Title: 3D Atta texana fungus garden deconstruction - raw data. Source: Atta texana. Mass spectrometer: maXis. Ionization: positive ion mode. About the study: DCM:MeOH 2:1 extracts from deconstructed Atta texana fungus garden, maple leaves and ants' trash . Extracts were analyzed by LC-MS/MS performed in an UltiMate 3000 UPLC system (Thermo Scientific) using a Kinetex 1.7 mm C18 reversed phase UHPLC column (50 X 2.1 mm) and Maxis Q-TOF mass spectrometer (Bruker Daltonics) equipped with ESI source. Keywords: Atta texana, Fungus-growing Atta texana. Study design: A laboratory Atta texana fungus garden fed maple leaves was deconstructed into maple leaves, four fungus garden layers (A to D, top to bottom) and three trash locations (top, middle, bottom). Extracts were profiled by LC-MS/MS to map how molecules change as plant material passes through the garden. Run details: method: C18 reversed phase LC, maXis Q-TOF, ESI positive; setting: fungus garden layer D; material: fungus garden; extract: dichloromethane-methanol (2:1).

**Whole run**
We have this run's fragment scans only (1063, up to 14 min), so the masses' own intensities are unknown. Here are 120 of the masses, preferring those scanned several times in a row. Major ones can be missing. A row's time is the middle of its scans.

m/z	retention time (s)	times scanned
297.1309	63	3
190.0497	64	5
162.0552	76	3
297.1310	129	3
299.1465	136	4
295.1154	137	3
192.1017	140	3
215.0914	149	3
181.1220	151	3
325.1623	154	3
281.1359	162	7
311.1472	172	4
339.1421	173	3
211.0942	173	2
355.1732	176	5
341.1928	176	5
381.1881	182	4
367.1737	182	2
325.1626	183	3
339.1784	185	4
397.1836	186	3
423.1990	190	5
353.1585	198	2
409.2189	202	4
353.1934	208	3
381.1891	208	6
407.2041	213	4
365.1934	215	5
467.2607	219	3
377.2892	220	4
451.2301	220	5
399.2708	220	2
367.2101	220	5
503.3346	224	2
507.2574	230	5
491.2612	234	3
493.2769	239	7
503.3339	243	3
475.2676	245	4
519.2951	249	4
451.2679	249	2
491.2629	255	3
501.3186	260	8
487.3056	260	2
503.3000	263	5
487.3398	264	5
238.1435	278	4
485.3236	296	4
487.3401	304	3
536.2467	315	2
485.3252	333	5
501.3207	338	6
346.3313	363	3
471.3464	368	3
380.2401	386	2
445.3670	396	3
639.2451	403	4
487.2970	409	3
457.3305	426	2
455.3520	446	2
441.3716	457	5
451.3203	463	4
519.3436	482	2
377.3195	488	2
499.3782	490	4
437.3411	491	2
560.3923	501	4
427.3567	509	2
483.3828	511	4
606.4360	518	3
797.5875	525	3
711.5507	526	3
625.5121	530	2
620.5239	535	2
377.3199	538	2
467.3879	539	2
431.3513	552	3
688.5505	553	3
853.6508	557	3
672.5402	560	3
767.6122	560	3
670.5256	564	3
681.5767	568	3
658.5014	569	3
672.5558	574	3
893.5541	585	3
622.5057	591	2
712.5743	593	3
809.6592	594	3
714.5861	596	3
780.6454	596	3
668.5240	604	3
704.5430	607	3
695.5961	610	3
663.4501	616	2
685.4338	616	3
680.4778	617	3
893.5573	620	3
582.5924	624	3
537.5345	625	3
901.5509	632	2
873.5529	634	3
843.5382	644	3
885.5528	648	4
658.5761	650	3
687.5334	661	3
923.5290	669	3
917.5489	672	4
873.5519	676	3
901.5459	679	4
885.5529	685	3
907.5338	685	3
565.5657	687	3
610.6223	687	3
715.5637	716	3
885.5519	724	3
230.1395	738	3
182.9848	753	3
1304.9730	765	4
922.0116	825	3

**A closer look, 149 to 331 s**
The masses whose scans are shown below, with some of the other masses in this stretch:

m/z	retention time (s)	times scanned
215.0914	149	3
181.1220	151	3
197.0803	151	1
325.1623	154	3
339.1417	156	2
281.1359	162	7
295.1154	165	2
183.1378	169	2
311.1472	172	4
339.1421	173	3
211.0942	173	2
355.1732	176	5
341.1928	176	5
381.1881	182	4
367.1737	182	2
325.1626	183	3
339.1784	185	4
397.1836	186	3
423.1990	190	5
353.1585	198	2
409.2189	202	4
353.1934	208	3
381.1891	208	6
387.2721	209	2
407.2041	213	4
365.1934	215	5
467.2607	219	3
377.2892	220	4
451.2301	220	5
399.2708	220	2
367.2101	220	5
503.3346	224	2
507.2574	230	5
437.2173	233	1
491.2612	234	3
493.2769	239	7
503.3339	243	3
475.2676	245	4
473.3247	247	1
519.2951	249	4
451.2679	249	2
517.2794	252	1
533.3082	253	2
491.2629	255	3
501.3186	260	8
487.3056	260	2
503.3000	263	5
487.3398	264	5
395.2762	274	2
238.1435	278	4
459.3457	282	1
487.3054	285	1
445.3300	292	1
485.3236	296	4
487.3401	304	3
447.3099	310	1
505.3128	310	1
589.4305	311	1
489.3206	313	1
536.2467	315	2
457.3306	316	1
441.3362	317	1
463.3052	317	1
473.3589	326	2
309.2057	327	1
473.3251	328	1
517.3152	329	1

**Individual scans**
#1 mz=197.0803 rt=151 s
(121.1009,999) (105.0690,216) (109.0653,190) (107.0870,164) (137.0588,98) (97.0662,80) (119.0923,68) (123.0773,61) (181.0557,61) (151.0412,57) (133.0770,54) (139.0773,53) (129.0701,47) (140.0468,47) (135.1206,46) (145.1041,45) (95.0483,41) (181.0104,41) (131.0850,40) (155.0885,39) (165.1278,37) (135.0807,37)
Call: Composition C10H13O4+; not identified further. Confidence 0.99.
Ranked candidates for C10H12O4 [M+H]+:
Cantharidin, CC12C(=O)OC(=O)C1(C)C1CCC2O1 34%
1,4-dimethyl-5,10-dioxatricyclo[5.3.0.04,8]decane-6,9-dione, CC12CCC3(C)OC(=O)C1C3C(=O)O2 5%
1,2-dimethylcyclohexa-3,5-diene-1,2-dicarboxylic acid, CC1(C(=O)O)C=CC=CC1(C)C(=O)O 4%
other 57%
Annotated peaks:
95.0483 C6H7O+
105.0690 C8H9+
109.0653 C7H9O+
137.0588 C8H9O2+

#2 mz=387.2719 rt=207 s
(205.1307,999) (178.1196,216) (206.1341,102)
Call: Composition C20H36N4NaO2+; not identified further. Confidence 0.98.
Annotated peaks:
178.1196 C9H17NNaO+
205.1307 C10H18N2NaO+

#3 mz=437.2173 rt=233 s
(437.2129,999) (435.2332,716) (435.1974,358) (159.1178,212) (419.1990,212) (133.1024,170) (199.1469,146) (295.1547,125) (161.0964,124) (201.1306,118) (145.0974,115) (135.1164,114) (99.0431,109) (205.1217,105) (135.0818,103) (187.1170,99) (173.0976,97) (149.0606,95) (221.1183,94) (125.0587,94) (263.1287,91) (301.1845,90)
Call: Fragments with one fitting formula: 135.1164 C10H15+.

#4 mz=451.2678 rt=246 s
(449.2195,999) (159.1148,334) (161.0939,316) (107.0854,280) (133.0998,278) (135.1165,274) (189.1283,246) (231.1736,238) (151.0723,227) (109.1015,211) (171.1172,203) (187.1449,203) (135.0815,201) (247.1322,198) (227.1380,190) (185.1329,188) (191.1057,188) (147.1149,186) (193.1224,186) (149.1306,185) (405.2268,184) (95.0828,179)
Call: Precursor loses C2H6O to 405.2268. Fragments with one fitting formula: 171.1172 C13H15+, 135.1165 C10H15+, 109.1015 C8H13+, 107.0854 C8H11+.

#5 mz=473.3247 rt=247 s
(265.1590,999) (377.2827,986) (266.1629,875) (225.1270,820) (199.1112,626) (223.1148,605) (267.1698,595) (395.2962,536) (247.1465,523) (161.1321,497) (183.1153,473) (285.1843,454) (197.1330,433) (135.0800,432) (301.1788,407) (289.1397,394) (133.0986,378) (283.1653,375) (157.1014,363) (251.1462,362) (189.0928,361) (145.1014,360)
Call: Tentative composition C29H45O5+. A better scan would help confirm this.

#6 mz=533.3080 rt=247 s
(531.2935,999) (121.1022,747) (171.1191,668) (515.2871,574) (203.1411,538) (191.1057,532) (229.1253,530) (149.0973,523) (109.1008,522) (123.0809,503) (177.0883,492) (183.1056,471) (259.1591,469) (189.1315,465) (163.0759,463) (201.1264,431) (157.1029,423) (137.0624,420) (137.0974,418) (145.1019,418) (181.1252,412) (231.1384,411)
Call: Tentative composition C28H46NaO8+. A better scan would help confirm this.

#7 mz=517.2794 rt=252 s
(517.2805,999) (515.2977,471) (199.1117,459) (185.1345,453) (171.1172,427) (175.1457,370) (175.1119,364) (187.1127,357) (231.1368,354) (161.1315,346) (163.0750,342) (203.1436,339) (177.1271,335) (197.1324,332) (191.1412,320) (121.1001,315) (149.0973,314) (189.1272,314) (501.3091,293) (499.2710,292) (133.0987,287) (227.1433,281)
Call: Tentative composition C29H41O8+.

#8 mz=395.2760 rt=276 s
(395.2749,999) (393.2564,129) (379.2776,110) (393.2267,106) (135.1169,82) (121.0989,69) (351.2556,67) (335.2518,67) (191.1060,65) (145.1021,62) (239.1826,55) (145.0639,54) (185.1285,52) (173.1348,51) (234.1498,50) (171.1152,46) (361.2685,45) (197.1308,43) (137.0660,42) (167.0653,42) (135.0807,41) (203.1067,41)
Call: Fragments with one fitting formula: 135.1169 C10H15+, 135.0807 C9H11O+.

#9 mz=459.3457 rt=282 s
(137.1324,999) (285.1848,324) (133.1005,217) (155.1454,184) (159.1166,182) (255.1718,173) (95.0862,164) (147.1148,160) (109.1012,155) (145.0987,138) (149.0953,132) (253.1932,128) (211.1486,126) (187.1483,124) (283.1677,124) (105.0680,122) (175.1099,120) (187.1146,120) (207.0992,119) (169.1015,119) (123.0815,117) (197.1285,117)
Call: Composition C29H47O4+; not identified further. Confidence 0.96.
Annotated peaks:
95.0862 C7H11+
109.1012 C8H13+
133.1005 C10H13+
137.1324 C10H17+
149.0953 C10H13O+
159.1166 C12H15+
169.1015 C13H13+
187.1483 C14H19+
211.1486 C16H19+
285.1848 C19H25O2+

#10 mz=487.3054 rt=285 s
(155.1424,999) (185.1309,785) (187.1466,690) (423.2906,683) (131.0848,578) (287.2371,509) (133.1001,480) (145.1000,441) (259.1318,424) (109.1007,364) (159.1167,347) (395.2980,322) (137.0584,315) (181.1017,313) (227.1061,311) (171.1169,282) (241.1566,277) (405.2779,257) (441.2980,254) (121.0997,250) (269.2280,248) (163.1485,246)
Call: Composition C29H43O6+; not identified further. Confidence 0.97.
Annotated peaks:
109.1007 C8H13+
131.0848 C10H11+
133.1001 C10H13+
155.1424 C10H19O+
159.1167 C12H15+
163.1485 C12H19+
171.1169 C13H15+
181.1017 C14H13+
227.1061 C15H15O2+
259.1318 C16H19O3+
287.2371 C20H31O+
405.2779 C28H37O2+
423.2906 C28H39O3+
441.2980 C28H41O4+

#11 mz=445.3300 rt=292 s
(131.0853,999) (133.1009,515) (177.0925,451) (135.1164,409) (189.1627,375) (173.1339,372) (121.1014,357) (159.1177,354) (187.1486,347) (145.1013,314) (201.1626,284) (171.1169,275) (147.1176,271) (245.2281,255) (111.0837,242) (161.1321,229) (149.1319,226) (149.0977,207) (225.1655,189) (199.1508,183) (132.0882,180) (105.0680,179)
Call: Composition C28H45O4+; not identified further. Confidence 0.91.
Annotated peaks:
121.1014 C9H13+
131.0853 C10H11+
133.1009 C10H13+
135.1164 C10H15+
145.1013 C11H13+
147.1176 C11H15+
149.1319 C11H17+
159.1177 C12H15+
161.1321 C12H17+
171.1169 C13H15+
187.1486 C14H19+
189.1627 C14H21+
201.1626 C15H21+

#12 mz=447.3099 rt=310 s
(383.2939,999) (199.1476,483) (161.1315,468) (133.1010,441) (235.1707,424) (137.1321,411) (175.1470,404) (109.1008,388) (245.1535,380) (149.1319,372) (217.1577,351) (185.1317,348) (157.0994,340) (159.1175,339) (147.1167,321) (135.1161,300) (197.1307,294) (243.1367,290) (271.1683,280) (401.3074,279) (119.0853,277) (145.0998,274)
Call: Composition C27H43O5+; not identified further. Confidence 0.96.
Annotated peaks:
109.1008 C8H13+
119.0853 C9H11+
133.1010 C10H13+
135.1161 C10H15+
137.1321 C10H17+
147.1167 C11H15+
149.1319 C11H17+
159.1175 C12H15+
161.1315 C12H17+
185.1317 C14H17+
199.1476 C15H19+
217.1577 C15H21O+
243.1367 C16H19O2+
245.1535 C16H21O2+
271.1683 C18H23O2+
383.2939 C26H39O2+

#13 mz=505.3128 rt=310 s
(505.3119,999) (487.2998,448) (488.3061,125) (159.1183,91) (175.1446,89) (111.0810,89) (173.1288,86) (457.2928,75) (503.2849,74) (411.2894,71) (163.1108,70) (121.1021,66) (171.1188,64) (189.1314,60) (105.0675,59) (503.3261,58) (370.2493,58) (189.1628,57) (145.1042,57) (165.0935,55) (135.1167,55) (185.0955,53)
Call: Tentative composition C27H46NaO7+.

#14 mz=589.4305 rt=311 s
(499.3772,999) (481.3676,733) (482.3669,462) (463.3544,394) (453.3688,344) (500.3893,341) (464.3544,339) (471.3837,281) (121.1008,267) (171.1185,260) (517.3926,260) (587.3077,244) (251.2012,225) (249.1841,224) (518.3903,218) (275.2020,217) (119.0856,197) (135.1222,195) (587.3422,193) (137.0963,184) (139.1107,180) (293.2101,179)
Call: Fragments with one fitting formula: 137.0963 C9H13O+, 121.1008 C9H13+, 119.0856 C9H11+.

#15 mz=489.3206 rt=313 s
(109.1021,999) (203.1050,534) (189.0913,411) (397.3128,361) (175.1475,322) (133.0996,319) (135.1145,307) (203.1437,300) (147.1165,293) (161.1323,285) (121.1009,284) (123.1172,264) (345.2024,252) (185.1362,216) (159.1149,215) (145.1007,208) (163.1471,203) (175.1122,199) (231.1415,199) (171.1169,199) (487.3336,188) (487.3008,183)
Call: Tentative composition C29H45O6+. A better scan would help confirm this. Confidence 0.82.
Annotated peaks:
121.1009 C9H13+
123.1172 C9H15+
145.1007 C11H13+
147.1165 C11H15+
161.1323 C12H17+
163.1471 C12H19+
171.1169 C13H15+
175.1122 C12H15O+
175.1475 C13H19+
189.0913 C12H13O2+
203.1437 C14H19O+

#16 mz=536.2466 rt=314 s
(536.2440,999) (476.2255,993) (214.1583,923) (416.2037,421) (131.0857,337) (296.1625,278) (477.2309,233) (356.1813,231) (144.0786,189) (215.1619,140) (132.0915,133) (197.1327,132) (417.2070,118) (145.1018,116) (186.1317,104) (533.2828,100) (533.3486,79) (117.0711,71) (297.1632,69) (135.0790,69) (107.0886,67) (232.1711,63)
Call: Precursor loses C2H4O2 to 476.2255. Fragments with one fitting formula: 145.1018 C11H13+, 131.0857 C10H11+.

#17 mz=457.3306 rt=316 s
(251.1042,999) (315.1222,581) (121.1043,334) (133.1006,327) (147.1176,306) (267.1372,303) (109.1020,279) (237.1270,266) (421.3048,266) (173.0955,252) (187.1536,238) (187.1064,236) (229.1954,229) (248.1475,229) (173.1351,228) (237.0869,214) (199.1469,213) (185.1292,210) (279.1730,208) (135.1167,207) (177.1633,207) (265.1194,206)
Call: Tentative composition C29H45O4+. Some main peaks are unassigned, so the spectrum may be mixed.

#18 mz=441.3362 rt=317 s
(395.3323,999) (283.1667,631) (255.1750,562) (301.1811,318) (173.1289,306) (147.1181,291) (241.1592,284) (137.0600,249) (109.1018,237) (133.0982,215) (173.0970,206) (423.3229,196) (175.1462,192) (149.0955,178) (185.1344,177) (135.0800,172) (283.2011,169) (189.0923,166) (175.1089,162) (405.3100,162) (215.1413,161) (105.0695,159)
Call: Composition C29H45O3+; not identified further.

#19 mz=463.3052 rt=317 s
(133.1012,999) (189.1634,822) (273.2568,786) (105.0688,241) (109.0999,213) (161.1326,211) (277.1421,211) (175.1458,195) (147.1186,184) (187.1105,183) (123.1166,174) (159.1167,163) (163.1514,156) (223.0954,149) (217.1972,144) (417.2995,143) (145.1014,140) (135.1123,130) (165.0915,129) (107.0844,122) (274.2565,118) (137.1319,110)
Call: Composition C27H43O6+; not identified further. Confidence 0.99.
Annotated peaks:
123.1166 C9H15+
133.1012 C10H13+
137.1319 C10H17+
145.1014 C11H13+
159.1167 C12H15+
161.1326 C12H17+
165.0915 C10H13O2+
189.1634 C14H21+
223.0954 C12H15O4+
273.2568 C20H33+
277.1421 C16H21O4+
417.2995 C26H41O4+

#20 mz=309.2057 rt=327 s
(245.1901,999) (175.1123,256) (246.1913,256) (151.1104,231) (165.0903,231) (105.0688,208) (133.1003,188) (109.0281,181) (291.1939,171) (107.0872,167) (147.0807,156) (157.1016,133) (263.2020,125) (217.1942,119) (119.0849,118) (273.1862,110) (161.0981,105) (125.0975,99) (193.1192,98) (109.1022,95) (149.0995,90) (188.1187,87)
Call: Composition C18H29O4+; not identified further. Confidence 1.00.
Annotated peaks:
105.0688 C8H9+
109.0281 C6H5O2+
119.0849 C9H11+
133.1003 C10H13+
147.0807 C10H11O+
157.1016 C12H13+
165.0903 C10H13O2+
175.1123 C12H15O+
217.1942 C16H25+
245.1901 C17H25O+
291.1939 C18H27O3+

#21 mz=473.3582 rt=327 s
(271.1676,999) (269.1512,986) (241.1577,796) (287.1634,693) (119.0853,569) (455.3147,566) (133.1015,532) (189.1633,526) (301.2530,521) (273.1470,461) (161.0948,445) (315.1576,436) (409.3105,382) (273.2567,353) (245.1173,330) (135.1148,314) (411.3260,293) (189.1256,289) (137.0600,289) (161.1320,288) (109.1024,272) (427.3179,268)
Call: Precursor loses C2H6O to 427.3179. Fragments with one fitting formula: 161.1320 C12H17+, 133.1015 C10H13+, 119.0853 C9H11+.

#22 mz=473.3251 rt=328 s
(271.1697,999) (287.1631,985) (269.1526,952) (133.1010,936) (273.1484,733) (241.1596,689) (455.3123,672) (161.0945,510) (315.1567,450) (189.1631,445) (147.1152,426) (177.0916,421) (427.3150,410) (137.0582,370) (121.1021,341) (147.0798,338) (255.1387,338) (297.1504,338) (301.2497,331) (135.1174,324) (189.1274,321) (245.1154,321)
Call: Composition C29H45O5+; not identified further. Confidence 0.99.
Annotated peaks:
133.1010 C10H13+
135.1174 C10H15+
147.0798 C10H11O+
177.0916 C11H13O2+
189.1274 C13H17O+
189.1631 C14H21+
241.1596 C17H21O+
255.1387 C17H19O2+
269.1526 C18H21O2+
271.1697 C18H23O2+
273.1484 C17H21O3+
287.1631 C18H23O3+

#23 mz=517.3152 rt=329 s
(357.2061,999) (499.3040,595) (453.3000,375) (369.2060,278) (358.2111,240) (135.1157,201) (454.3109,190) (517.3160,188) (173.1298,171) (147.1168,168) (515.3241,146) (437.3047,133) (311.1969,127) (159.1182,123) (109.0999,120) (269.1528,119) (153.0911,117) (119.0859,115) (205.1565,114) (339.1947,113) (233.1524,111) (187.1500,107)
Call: Composition C30H45O7+; not identified further. Confidence 0.99.
Annotated peaks:
119.0859 C9H11+
135.1157 C10H15+
147.1168 C11H15+
153.0911 C9H13O2+
233.1524 C15H21O2+
269.1528 C18H21O2+
339.1947 C22H27O3+
357.2061 C22H29O4+
369.2060 C23H29O4+
437.3047 C29H41O3+
453.3000 C29H41O4+
499.3040 C30H43O6+
517.3160 C30H45O7+ precursor

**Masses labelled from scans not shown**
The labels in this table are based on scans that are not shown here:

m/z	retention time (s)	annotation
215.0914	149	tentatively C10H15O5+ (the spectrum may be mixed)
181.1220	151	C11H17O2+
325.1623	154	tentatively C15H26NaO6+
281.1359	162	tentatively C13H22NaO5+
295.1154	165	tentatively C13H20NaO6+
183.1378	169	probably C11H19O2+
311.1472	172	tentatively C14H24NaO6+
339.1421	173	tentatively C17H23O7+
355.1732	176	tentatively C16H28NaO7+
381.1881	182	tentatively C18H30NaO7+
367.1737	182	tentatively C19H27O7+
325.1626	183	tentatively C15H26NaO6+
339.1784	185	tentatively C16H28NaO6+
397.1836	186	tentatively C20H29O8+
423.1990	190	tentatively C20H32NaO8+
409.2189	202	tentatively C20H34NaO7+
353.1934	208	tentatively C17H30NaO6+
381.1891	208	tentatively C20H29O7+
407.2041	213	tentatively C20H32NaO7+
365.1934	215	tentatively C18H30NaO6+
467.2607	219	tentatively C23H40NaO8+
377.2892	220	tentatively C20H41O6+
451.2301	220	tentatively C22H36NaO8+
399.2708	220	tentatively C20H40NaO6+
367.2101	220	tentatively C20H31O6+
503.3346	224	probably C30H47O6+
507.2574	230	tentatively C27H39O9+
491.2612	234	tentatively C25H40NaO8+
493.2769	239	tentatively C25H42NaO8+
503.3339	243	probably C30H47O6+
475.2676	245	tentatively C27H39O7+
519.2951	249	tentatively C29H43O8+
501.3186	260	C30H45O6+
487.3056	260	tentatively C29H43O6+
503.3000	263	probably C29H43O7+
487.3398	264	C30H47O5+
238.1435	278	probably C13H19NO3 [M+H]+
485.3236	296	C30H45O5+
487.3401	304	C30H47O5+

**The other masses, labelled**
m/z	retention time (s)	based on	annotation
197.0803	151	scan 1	C10H13O4+
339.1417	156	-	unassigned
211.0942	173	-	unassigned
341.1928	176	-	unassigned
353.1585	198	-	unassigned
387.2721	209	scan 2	C20H36N4NaO2+
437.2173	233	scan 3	unassigned
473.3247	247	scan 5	tentatively C29H45O5+
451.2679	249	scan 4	unassigned
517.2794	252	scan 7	tentatively C29H41O8+
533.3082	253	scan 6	tentatively C28H46NaO8+
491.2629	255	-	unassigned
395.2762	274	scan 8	unassigned
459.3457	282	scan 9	C29H47O4+
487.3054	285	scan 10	C29H43O6+
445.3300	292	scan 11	C28H45O4+
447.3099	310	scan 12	C27H43O5+
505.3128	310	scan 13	tentatively C27H46NaO7+
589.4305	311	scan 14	unassigned
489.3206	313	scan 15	tentatively C29H45O6+
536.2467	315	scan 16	unassigned
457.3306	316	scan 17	tentatively C29H45O4+ (the spectrum may be mixed)
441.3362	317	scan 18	probably C29H45O3+
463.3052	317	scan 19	C27H43O6+
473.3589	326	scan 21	unassigned
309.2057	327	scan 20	C18H29O4+
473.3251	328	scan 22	C29H45O5+
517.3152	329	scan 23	C30H45O7+